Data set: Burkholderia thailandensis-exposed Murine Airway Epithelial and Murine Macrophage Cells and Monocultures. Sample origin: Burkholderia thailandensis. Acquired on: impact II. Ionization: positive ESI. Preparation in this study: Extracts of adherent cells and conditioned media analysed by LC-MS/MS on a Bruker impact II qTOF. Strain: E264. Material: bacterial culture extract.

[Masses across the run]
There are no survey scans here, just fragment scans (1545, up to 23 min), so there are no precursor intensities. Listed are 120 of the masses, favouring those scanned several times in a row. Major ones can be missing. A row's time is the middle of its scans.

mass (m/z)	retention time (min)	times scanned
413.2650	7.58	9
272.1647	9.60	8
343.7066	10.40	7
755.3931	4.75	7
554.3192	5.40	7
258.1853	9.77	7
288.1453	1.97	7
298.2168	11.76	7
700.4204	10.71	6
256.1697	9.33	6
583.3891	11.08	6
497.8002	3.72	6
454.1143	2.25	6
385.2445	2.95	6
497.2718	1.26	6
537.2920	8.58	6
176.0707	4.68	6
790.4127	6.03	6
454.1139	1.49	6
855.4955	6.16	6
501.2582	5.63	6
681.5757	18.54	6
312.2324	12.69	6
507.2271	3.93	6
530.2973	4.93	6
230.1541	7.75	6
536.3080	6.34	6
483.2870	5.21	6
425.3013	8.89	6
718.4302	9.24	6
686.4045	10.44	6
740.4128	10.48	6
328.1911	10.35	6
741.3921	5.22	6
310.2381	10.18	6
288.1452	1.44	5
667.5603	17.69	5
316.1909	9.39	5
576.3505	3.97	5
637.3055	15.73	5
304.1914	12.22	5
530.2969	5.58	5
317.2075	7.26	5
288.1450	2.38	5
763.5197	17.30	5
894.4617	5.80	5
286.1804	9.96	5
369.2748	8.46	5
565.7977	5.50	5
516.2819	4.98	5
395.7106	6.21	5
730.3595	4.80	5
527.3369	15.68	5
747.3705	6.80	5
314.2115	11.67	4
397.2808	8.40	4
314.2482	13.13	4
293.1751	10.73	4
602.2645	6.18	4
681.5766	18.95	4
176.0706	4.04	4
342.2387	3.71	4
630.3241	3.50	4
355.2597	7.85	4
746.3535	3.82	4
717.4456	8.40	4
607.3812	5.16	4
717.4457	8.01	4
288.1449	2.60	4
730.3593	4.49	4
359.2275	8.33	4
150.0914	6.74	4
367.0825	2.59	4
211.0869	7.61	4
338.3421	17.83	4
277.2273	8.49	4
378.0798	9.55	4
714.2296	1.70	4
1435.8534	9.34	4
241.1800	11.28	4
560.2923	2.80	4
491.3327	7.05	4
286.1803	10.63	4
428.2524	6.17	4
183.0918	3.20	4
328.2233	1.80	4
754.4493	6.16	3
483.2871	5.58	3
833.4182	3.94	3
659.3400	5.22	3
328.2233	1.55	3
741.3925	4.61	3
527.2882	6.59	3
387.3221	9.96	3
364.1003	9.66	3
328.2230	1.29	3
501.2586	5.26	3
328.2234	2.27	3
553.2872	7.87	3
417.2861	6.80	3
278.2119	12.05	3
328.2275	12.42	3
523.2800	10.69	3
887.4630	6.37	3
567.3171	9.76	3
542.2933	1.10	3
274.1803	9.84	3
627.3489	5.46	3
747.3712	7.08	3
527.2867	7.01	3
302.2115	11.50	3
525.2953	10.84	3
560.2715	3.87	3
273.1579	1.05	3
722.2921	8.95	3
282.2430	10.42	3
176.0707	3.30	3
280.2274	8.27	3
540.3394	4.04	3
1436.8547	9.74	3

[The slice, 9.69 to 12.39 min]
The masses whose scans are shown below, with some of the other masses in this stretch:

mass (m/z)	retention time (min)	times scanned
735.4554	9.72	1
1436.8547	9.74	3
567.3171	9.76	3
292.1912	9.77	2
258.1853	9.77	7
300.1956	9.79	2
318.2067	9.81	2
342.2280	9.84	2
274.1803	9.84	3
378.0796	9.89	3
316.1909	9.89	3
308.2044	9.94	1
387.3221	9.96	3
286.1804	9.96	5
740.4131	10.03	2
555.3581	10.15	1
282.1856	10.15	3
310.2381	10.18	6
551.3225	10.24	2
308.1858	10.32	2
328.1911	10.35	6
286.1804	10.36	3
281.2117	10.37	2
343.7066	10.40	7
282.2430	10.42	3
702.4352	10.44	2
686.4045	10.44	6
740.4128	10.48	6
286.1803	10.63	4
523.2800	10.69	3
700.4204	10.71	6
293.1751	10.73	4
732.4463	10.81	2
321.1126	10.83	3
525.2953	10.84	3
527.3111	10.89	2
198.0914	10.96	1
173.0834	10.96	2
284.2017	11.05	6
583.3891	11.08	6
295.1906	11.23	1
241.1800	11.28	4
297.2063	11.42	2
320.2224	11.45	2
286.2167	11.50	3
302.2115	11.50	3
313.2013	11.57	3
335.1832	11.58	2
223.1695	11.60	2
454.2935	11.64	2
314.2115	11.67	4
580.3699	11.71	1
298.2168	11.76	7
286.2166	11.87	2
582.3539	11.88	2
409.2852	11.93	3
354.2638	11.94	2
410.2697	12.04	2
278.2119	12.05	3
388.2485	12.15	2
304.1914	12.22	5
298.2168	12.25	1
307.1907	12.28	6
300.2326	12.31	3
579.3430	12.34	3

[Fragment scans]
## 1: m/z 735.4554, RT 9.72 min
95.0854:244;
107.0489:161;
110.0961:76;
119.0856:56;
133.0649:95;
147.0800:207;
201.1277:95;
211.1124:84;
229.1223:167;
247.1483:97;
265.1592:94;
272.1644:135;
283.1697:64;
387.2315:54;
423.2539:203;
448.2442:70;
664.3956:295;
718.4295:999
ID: Losses from the precursor: NH3 to 718.4295. Tentative formulas, best first: C41H64N2NaO8+, score 0.54; C38H63N4O10+, score 0.42. Top candidate: [M+Na]+ of C41H64N2O8. Assuming C41H64N2NaO8+: peaks explained: 718.4295 C41H61NNaO8+, 423.2539 C27H35O4+, 387.2315 C27H31O2+, 283.1697 C19H23O2+, 272.1644 C17H22NO2+, 265.1592 C19H21O+, 247.1483 C19H19+, 229.1223 C15H17O2+, 211.1124 C15H15O+, 201.1277 C14H17O+, 147.0800 C10H11O+, 133.0649 C9H9O+, 119.0856 C9H11+, 110.0961 C7H12N+, 107.0489 C7H7O+, 95.0854 C7H11+.

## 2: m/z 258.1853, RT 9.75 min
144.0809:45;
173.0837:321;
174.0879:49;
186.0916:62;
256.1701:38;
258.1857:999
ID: Putatively HMHQ (C17H23NO, [M+H]+): CCCCCCCc1nc2ccccc2c(O)c1C. (Organoheterocyclic compounds / Quinolines and derivatives).
Assigned peaks:
  144.0809 C10H10N+ (C7H14O lost)
  173.0837 C11H11NO+•
  186.0916 C12H12NO+ (piece *CCc1nc2ccccc2c(O)c1C)
  258.1857 precursor

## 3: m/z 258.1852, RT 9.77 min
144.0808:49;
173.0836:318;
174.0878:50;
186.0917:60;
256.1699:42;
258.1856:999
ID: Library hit: HMHQ; C17H23NO; [M+H]+; CCCCCCCc1nc2ccccc2c(O)c1C. No standard was run, so an isomer is possible.
Assigned peaks:
  144.0808 C10H10N+ (C7H14O lost)
  173.0836 C11H11NO+•
  186.0917 C12H12NO+ (piece *CCc1nc2ccccc2c(O)c1C)
  258.1856 precursor

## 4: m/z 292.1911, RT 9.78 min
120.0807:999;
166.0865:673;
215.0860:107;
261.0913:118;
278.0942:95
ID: [M+H]+ of C17H25NO3; best candidate, uncertain: Phe-C8:0, CCCCCCCC(=O)NC(Cc1ccccc1)C(=O)O. Class: Carboxylic acids and derivatives.
Assigned peaks:
  120.0807 C8H10N+ (C9H16O3 lost)
  166.0865 C9H12NO2+ (C8H14O lost)
Ranked candidates for C17H25NO3 [M+H]+:
  Phe-C8:0, CCCCCCCC(=O)NC(Cc1ccccc1)C(=O)O 67%
  other 33%

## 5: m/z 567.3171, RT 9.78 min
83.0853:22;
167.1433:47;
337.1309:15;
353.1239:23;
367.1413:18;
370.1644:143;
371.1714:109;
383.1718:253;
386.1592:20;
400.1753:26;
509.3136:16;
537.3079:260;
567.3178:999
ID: Losses from the precursor: CH2O to 537.3079. Small ions: 167.1433 C11H19O+, 83.0853 C6H11+.

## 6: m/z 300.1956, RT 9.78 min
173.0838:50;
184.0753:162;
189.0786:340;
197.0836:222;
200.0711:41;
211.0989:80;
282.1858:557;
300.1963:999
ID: Ion formula C19H26NO2+; adduct and structure open. Class: Quinolines and derivatives.
Assigned peaks:
  184.0753 C12H10NO+ (C7H16O lost)
  189.0786 C11H11NO2+•
  197.0836 C13H11NO+•
  200.0711 C12H10NO2+ (C7H16 lost)
  211.0989 C14H13NO+•
  282.1858 C19H24NO+ (H2O lost)
  300.1963 precursor

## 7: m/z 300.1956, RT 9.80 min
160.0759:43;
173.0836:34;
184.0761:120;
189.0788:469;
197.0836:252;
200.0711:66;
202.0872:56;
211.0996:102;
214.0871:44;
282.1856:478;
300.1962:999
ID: Ion formula C19H26NO2+; adduct and structure open. Class: Quinolines and derivatives.
Assigned peaks:
  160.0759 C10H10NO+ (C9H16O lost)
  184.0761 C12H10NO+ (C7H16O lost)
  189.0788 C11H11NO2+•
  197.0836 C13H11NO+•
  200.0711 C12H10NO2+ (C7H16 lost)
  202.0872 C12H12NO2+ (C7H14 lost)
  211.0996 C14H13NO+•
  214.0871 C13H12NO2+ (C6H14 lost)
  282.1856 C19H24NO+ (H2O lost)
  300.1962 precursor

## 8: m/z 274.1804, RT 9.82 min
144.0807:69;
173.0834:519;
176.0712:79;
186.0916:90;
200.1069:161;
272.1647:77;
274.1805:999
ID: Ion C17H24NO2+, likely [M+H]+ of C17H23NO2; structure open. Class: Quinolines and derivatives.
Assigned peaks:
  144.0807 C10H10N+ (C7H14O2 lost)
  173.0834 C11H11NO+•
  176.0712 C10H10NO2+ (C7H14 lost)
  186.0916 C12H12NO+ (C5H12O lost)
  200.1069 C13H14NO+ (C4H10O lost)
  274.1805 precursor
Ranked candidates for C17H23NO2 [M+H]+:
  CCCCCCCc1c(C)c(O)c2ccccc2[n+]1[O-] (in silico) 13%
  3-heptyl-1-hydroxy-2-methylquinolin-4-one, CCCCCCCc1c(C)n(O)c2ccccc2c1=O 7%
  2-n-octyl-4-hydroxyquinoline N-oxide, CCCCCCCCc1cc(O)c2ccccc2[n+]1[O-] 6%
  other 74%

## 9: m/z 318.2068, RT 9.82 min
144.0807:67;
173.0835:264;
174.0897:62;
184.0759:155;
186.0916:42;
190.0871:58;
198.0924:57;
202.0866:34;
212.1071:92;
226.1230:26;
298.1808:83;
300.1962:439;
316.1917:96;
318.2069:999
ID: Level 4: C19H28NO3+.
Assigned peaks:
  144.0807 C10H10N+ (C9H18O3 lost)
  173.0835 C11H11NO+•
  186.0916 C12H12NO+ (C7H16O2 lost)
  190.0871 C11H12NO2+ (C8H16O lost)
  202.0866 C12H12NO2+ (C7H16O lost)
  300.1962 C19H26NO2+ (H2O lost)
  318.2069 precursor

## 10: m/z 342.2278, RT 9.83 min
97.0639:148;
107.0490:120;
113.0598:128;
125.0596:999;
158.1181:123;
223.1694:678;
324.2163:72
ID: Ion formula C18H32NO5+; adduct and structure open.
Assigned peaks:
  97.0639 C6H9O+
  107.0490 C7H7O+
  113.0598 C6H9O2+
  125.0596 C7H9O2+
  158.1181 C8H16NO2+ (C10H16O3 lost)
  223.1694 C14H23O2+ (C4H9NO3 lost)

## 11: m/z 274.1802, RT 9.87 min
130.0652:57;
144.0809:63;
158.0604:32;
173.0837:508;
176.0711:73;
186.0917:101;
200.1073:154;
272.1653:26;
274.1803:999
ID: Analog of HMHQ (CCCCCCCc1nc2ccccc2c(O)c1C); mass difference +15.9949, +O. Formula C17H23NO2, [M+H]+. Suggests an extra oxygen (hydroxylated or oxidized form). The scaffold is a hypothesis.
Assigned peaks:
  130.0652 C9H8N+ (C8H16O2 lost)
  144.0809 C10H10N+ (C7H14O2 lost)
  173.0837 C11H11NO+•
  176.0711 C10H10NO2+ (C7H14 lost)
  186.0917 C12H12NO+ (C5H12O lost)
  200.1073 C13H14NO+ (C4H10O lost)
  274.1803 precursor

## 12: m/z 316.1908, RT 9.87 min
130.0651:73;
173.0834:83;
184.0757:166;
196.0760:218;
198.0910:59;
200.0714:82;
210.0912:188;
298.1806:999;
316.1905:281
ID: Ion C19H26NO3+, likely [M+H]+ of C19H25NO3; structure open.
Assigned peaks:
  130.0651 C9H8N+ (C10H18O3 lost)
  184.0757 C12H10NO+ (C7H16O2 lost)
  198.0910 C13H12NO+ (C6H14O2 lost)
  200.0714 C12H10NO2+ (C7H16O lost)
  298.1806 C19H24NO2+ (H2O lost)
  316.1905 precursor

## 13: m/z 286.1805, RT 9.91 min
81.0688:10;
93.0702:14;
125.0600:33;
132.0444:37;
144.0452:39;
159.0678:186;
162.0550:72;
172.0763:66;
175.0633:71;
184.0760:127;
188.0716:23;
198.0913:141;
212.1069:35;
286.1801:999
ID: C18H23NO2, [M+H]+: CCCCCC=CCc1c(C)c(O)c2ccccc2[n+]1[O-] or an isomer (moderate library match).
Assigned peaks:
  132.0444 C8H6NO+ (C10H18O lost)
  144.0452 C9H6NO+ (C9H18O lost)
  159.0678 C10H9NO+•
  162.0550 C9H8NO2+ (C9H16 lost)
  172.0763 C11H10NO+ (C7H14O lost)
  175.0633 C10H9NO2+•
  184.0760 C12H10NO+ (C6H14O lost)
  188.0716 C11H10NO2+ (C7H14 lost)
  198.0913 C13H12NO+ (C5H12O lost)
  212.1069 C14H14NO+ (C4H10O lost)
  286.1801 precursor

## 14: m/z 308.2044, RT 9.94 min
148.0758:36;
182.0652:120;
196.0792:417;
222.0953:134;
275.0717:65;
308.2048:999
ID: Ion C18H30NOS+, likely [M+H]+ of C18H29NOS; structure open.
Assigned peaks:
  148.0758 C9H10NO+ (C9H20S lost)
  196.0792 C10H14NOS+ (C8H16 lost)
  222.0953 C12H16NOS+ (C6H14 lost)
  308.2048 precursor
Ranked candidates for C18H29NOS [M+H]+:
  Cc1cc(C(C)(C)C)c(OC(=S)N(C)C)c(C(C)(C)C)c1 37%
  other 63%

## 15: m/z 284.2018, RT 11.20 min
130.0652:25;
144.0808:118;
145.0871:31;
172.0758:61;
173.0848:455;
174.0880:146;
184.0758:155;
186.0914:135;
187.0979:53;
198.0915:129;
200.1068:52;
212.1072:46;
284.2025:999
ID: Small ions: 144.0808 C10H10N+, 130.0652 C9H8N+.

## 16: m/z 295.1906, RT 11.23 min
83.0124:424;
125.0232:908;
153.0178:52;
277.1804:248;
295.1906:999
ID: Ion C17H27O4+, likely [M+H]+ of C17H26O4; structure open.
Assigned peaks:
  83.0124 C4H3O2+
  125.0232 C6H5O3+ (C11H22O lost)
  153.0178 C7H5O4+ (C10H22 lost)
  277.1804 C17H25O3+ (H2O lost)
  295.1906 precursor
Ranked candidates:
  CCCCCCCC(O)CC(O)Cc1cc(O)c(C)c(=O)o1 as [M+H-H2O]+ 14%
  2-cyclopropyl-1-(3,4,5-triethoxyphenyl)ethanol, CCOc1cc(C(O)CC2CC2)cc(OCC)c1OCC as [M+H]+ 7%
  other 79%

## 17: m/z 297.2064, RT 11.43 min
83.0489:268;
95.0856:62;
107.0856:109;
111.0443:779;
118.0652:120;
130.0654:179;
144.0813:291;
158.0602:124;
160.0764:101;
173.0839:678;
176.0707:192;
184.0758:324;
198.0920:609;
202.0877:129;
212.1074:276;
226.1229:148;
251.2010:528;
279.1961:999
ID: Losses from the precursor: H2O to 279.1961, CH2O2 to 251.2010. Small ions: 144.0813 C10H10N+, 130.0654 C9H8N+, 118.0652 C8H8N+, 111.0443 C6H7O2+, 107.0856 C8H11+, 95.0856 C7H11+, 83.0489 C5H7O+.

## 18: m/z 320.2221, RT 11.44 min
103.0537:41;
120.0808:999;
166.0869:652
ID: [M+H]+ of C19H29NO3, probably Phe-C10:0, CCCCCCCCCC(=O)NC(Cc1ccccc1)C(=O)O. Class: Carboxylic acids and derivatives.
Assigned peaks:
  103.0537 C8H7+
  120.0808 C8H10N+ phenylalanine immonium
  166.0869 C9H12NO2+ (piece *NC(Cc1ccccc1)C(=O)O)
Ranked candidates for C19H29NO3 [M+H]+:
  Phe-C10:0, CCCCCCCCCC(=O)NC(Cc1ccccc1)C(=O)O 78%
  other 22%

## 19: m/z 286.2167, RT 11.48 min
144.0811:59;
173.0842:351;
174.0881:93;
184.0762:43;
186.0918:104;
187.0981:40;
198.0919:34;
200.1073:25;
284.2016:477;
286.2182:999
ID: [M+H]+ of C19H27NO, probably HMNQ, CCCCCCCCCc1[nH]c2ccccc2c(=O)c1C.

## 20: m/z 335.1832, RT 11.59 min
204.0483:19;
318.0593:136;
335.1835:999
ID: Tentative composition C17H28NaO5+. This ion alone may not settle the call.

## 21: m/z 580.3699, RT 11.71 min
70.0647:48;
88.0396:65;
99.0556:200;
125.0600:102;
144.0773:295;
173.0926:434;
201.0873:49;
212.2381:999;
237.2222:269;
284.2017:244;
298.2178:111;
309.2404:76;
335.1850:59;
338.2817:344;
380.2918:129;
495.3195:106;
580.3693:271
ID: Small ions: 173.0926 C7H13N2O3+, 144.0773 C5H10N3O2+, 125.0600 C7H9O2+, 99.0556 C4H7N2O+, 88.0396 C3H6NO2+.

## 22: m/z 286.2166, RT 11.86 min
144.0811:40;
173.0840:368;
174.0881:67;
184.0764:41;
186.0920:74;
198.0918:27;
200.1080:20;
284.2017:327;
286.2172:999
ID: [M+H]+ of C19H27NO, probably HMNQ, CCCCCCCCCc1[nH]c2ccccc2c(=O)c1C. Class: Quinolines and derivatives.
Assigned peaks:
  144.0811 C10H10N+ (C9H18O lost)
  173.0840 C11H11NO+•
  186.0920 C12H12NO+ (piece *CCc1[nH]c2ccccc2c(=O)c1C)
  200.1080 C13H14NO+ (piece *CCCc1[nH]c2ccccc2c(=O)c1C)
  286.2172 precursor
Ranked candidates for C19H27NO [M+H]+:
  HMNQ, CCCCCCCCCc1[nH]c2ccccc2c(=O)c1C 78%
  3-methyl-2-nonan-5-yl-1H-quinolin-4-one, CCCCC(CCCC)c1[nH]c2ccccc2c(=O)c1C 5%
  other 17%

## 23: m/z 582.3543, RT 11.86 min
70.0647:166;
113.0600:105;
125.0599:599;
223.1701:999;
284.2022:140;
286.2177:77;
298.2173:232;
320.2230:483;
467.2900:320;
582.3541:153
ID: Ion C33H48N3O6+, likely [M+H]+ of C33H47N3O6; structure open.
Assigned peaks:
  70.0647 C4H8N+
  113.0600 C6H9O2+
  125.0599 C7H9O2+
  223.1701 C14H23O2+
  284.2022 C19H26NO+
  286.2177 C19H28NO+
  298.2173 C20H28NO+
  320.2230 C19H30NO3+
  467.2900 C28H39N2O4+ (C5H9NO2 lost)
  582.3541 precursor

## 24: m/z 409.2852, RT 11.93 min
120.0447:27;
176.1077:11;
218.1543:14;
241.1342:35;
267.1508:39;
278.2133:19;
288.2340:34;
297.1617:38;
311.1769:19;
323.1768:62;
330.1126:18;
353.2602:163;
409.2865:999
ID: Ion C26H37N2O2+, likely [M+H]+ of C26H36N2O2; structure open.
Assigned peaks:
  120.0447 C7H6NO+
  176.1077 C11H14NO+
  218.1543 C14H20NO+ (C12H17NO lost)
  241.1342 C15H17N2O+ (C11H20O lost)
  323.1768 C20H23N2O2+ (C6H14 lost)
  353.2602 C23H33N2O+ (C3H4O lost)
  409.2865 precursor

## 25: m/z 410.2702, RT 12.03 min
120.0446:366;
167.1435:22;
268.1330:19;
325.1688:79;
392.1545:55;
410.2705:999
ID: Tentative composition C26H36NO3+.
Assigned peaks:
  120.0446 C7H6NO+
  167.1435 C11H19O+
  268.1330 C17H18NO2+ (C9H18O lost)
  410.2705 precursor

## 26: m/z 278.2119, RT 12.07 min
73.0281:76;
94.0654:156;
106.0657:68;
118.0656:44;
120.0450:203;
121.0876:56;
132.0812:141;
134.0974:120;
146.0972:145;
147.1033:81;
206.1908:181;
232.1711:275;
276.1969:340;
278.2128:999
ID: Ion C17H28NO2+, likely [M+H]+ of C17H27NO2; structure open.
Assigned peaks:
  73.0281 C3H5O2+
  94.0654 C6H8N+ (C11H20O2 lost)
  106.0657 C7H8N+ (C10H20O2 lost)
  118.0656 C8H8N+ (C9H20O2 lost)
  120.0450 C7H6NO+ (C10H22O lost)
  132.0812 C9H10N+ (C8H18O2 lost)
  134.0974 C9H12N+ (C8H16O2 lost)
  146.0972 C10H12N+ (C7H16O2 lost)
  206.1908 C14H24N+ (C3H4O2 lost)
  278.2128 precursor
Ranked candidates for C17H27NO2 [M+H]+:
  CCCCCCCCNc1ccc(C(=O)CCO)cc1 (in silico) 6%
  4-decyl-1-methylpyridin-1-ium-3-carboxylate, CCCCCCCCCCc1cc[n+](C)cc1C(=O)[O-] 4%
  other 90%

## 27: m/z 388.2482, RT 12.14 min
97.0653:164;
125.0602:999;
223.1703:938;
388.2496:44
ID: Tentative composition C23H34NO4+.
Assigned peaks:
  97.0653 C6H9O+
  125.0602 C7H9O2+
  223.1703 C14H23O2+ (C9H11NO2 lost)
  388.2496 precursor

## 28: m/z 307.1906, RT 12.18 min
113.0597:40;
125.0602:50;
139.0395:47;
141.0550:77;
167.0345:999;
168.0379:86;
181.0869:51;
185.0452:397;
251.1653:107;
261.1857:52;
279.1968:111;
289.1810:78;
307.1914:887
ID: Ion C18H27O4+, likely [M+H]+ of C18H26O4; structure open.
Assigned peaks:
  113.0597 C6H9O2+ (C12H18O2 lost)
  125.0602 C7H9O2+ (C11H18O2 lost)
  139.0395 C7H7O3+ (C11H20O lost)
  141.0550 C7H9O3+ (C11H18O lost)
  167.0345 C8H7O4+ (C10H20 lost)
  181.0869 C10H13O3+ (C8H14O lost)
  251.1653 C15H23O3+ (C3H4O lost)
  261.1857 C17H25O2+ (CH2O2 lost)
  279.1968 C17H27O3+ (CO lost)
  289.1810 C18H25O3+ (H2O lost)
  307.1914 precursor
Ranked candidates for C18H26O4 [M+H]+:
  1-(2-hydroxy-5-propanoylfuran-3-yl)-2-methyldec-2-en-1-one, CCCCCCCC=C(C)C(=O)c1cc(C(=O)CC)oc1O 20%
  Iso-malleicyprol, CCCCCCCC=C(C)C(=O)c1cc(C2(O)CC2)oc1O 17%
  other 63%

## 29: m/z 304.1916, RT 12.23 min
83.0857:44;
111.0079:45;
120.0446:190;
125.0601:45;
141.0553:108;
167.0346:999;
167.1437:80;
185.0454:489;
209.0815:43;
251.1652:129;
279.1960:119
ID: Small ions: 167.1437 C11H19O+, 141.0553 C7H9O3+.

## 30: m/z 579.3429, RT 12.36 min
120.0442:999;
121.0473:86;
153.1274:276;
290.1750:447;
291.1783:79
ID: Tentative composition C34H47N2O6+.
Assigned peaks:
  120.0442 C7H6NO+
  153.1274 C10H17O+
  290.1750 C17H24NO3+

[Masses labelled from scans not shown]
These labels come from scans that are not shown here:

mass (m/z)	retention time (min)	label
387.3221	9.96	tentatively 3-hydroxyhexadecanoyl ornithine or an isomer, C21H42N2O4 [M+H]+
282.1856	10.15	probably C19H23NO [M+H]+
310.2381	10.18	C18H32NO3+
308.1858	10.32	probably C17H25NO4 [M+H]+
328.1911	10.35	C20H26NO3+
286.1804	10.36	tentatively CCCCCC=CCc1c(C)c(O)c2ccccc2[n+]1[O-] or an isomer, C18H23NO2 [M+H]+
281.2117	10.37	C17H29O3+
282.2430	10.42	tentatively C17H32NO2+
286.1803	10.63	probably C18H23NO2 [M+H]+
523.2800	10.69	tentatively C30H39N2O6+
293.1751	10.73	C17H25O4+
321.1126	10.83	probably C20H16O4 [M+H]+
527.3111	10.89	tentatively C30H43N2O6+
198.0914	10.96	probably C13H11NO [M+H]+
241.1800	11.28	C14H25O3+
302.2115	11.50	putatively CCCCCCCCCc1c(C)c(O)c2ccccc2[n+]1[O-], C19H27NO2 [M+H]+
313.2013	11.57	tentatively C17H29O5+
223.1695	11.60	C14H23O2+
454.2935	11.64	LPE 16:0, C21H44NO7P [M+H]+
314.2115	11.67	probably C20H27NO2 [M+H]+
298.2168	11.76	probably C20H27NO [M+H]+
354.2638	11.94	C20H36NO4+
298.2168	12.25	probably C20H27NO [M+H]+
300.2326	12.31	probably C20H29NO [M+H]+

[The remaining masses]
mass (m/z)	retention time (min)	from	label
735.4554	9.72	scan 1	unknown
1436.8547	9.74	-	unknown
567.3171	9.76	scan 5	unknown
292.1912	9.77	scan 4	tentatively Phe-C8:0, C17H25NO3 [M+H]+
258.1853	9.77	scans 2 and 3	putatively HMHQ, C17H23NO [M+H]+
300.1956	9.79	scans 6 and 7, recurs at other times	C19H26NO2+ (perhaps background, or a peak's tail)
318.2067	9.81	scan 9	C19H28NO3+
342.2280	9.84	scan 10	C18H32NO5+
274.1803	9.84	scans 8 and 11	probably C17H23NO2 [M+H]+
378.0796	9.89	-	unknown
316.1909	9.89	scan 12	probably C19H25NO3 [M+H]+
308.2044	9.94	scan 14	probably C18H29NOS [M+H]+
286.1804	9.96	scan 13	tentatively CCCCCC=CCc1c(C)c(O)c2ccccc2[n+]1[O-] or an isomer, C18H23NO2 [M+H]+
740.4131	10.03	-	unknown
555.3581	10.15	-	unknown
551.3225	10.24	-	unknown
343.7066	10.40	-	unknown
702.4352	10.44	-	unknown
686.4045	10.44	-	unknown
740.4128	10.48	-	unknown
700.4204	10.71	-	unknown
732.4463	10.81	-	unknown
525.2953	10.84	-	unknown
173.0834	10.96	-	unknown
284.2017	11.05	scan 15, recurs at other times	unknown (perhaps background, or a peak's tail)
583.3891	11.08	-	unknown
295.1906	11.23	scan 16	probably C17H26O4 [M+H]+
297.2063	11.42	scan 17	unknown
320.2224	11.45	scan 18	likely Phe-C10:0, C19H29NO3 [M+H]+
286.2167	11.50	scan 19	likely HMNQ, C19H27NO [M+H]+
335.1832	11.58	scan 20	tentatively C17H28NaO5+
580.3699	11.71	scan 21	unknown
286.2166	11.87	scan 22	likely HMNQ, C19H27NO [M+H]+
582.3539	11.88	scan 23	probably C33H47N3O6 [M+H]+
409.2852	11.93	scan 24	probably C26H36N2O2 [M+H]+
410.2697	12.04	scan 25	tentatively C26H36NO3+
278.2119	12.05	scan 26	probably C17H27NO2 [M+H]+
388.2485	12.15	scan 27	tentatively C23H34NO4+
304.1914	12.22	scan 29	unknown
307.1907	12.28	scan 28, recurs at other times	probably C18H26O4 [M+H]+ (perhaps background, or a peak's tail)
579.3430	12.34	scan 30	tentatively C34H47N2O6+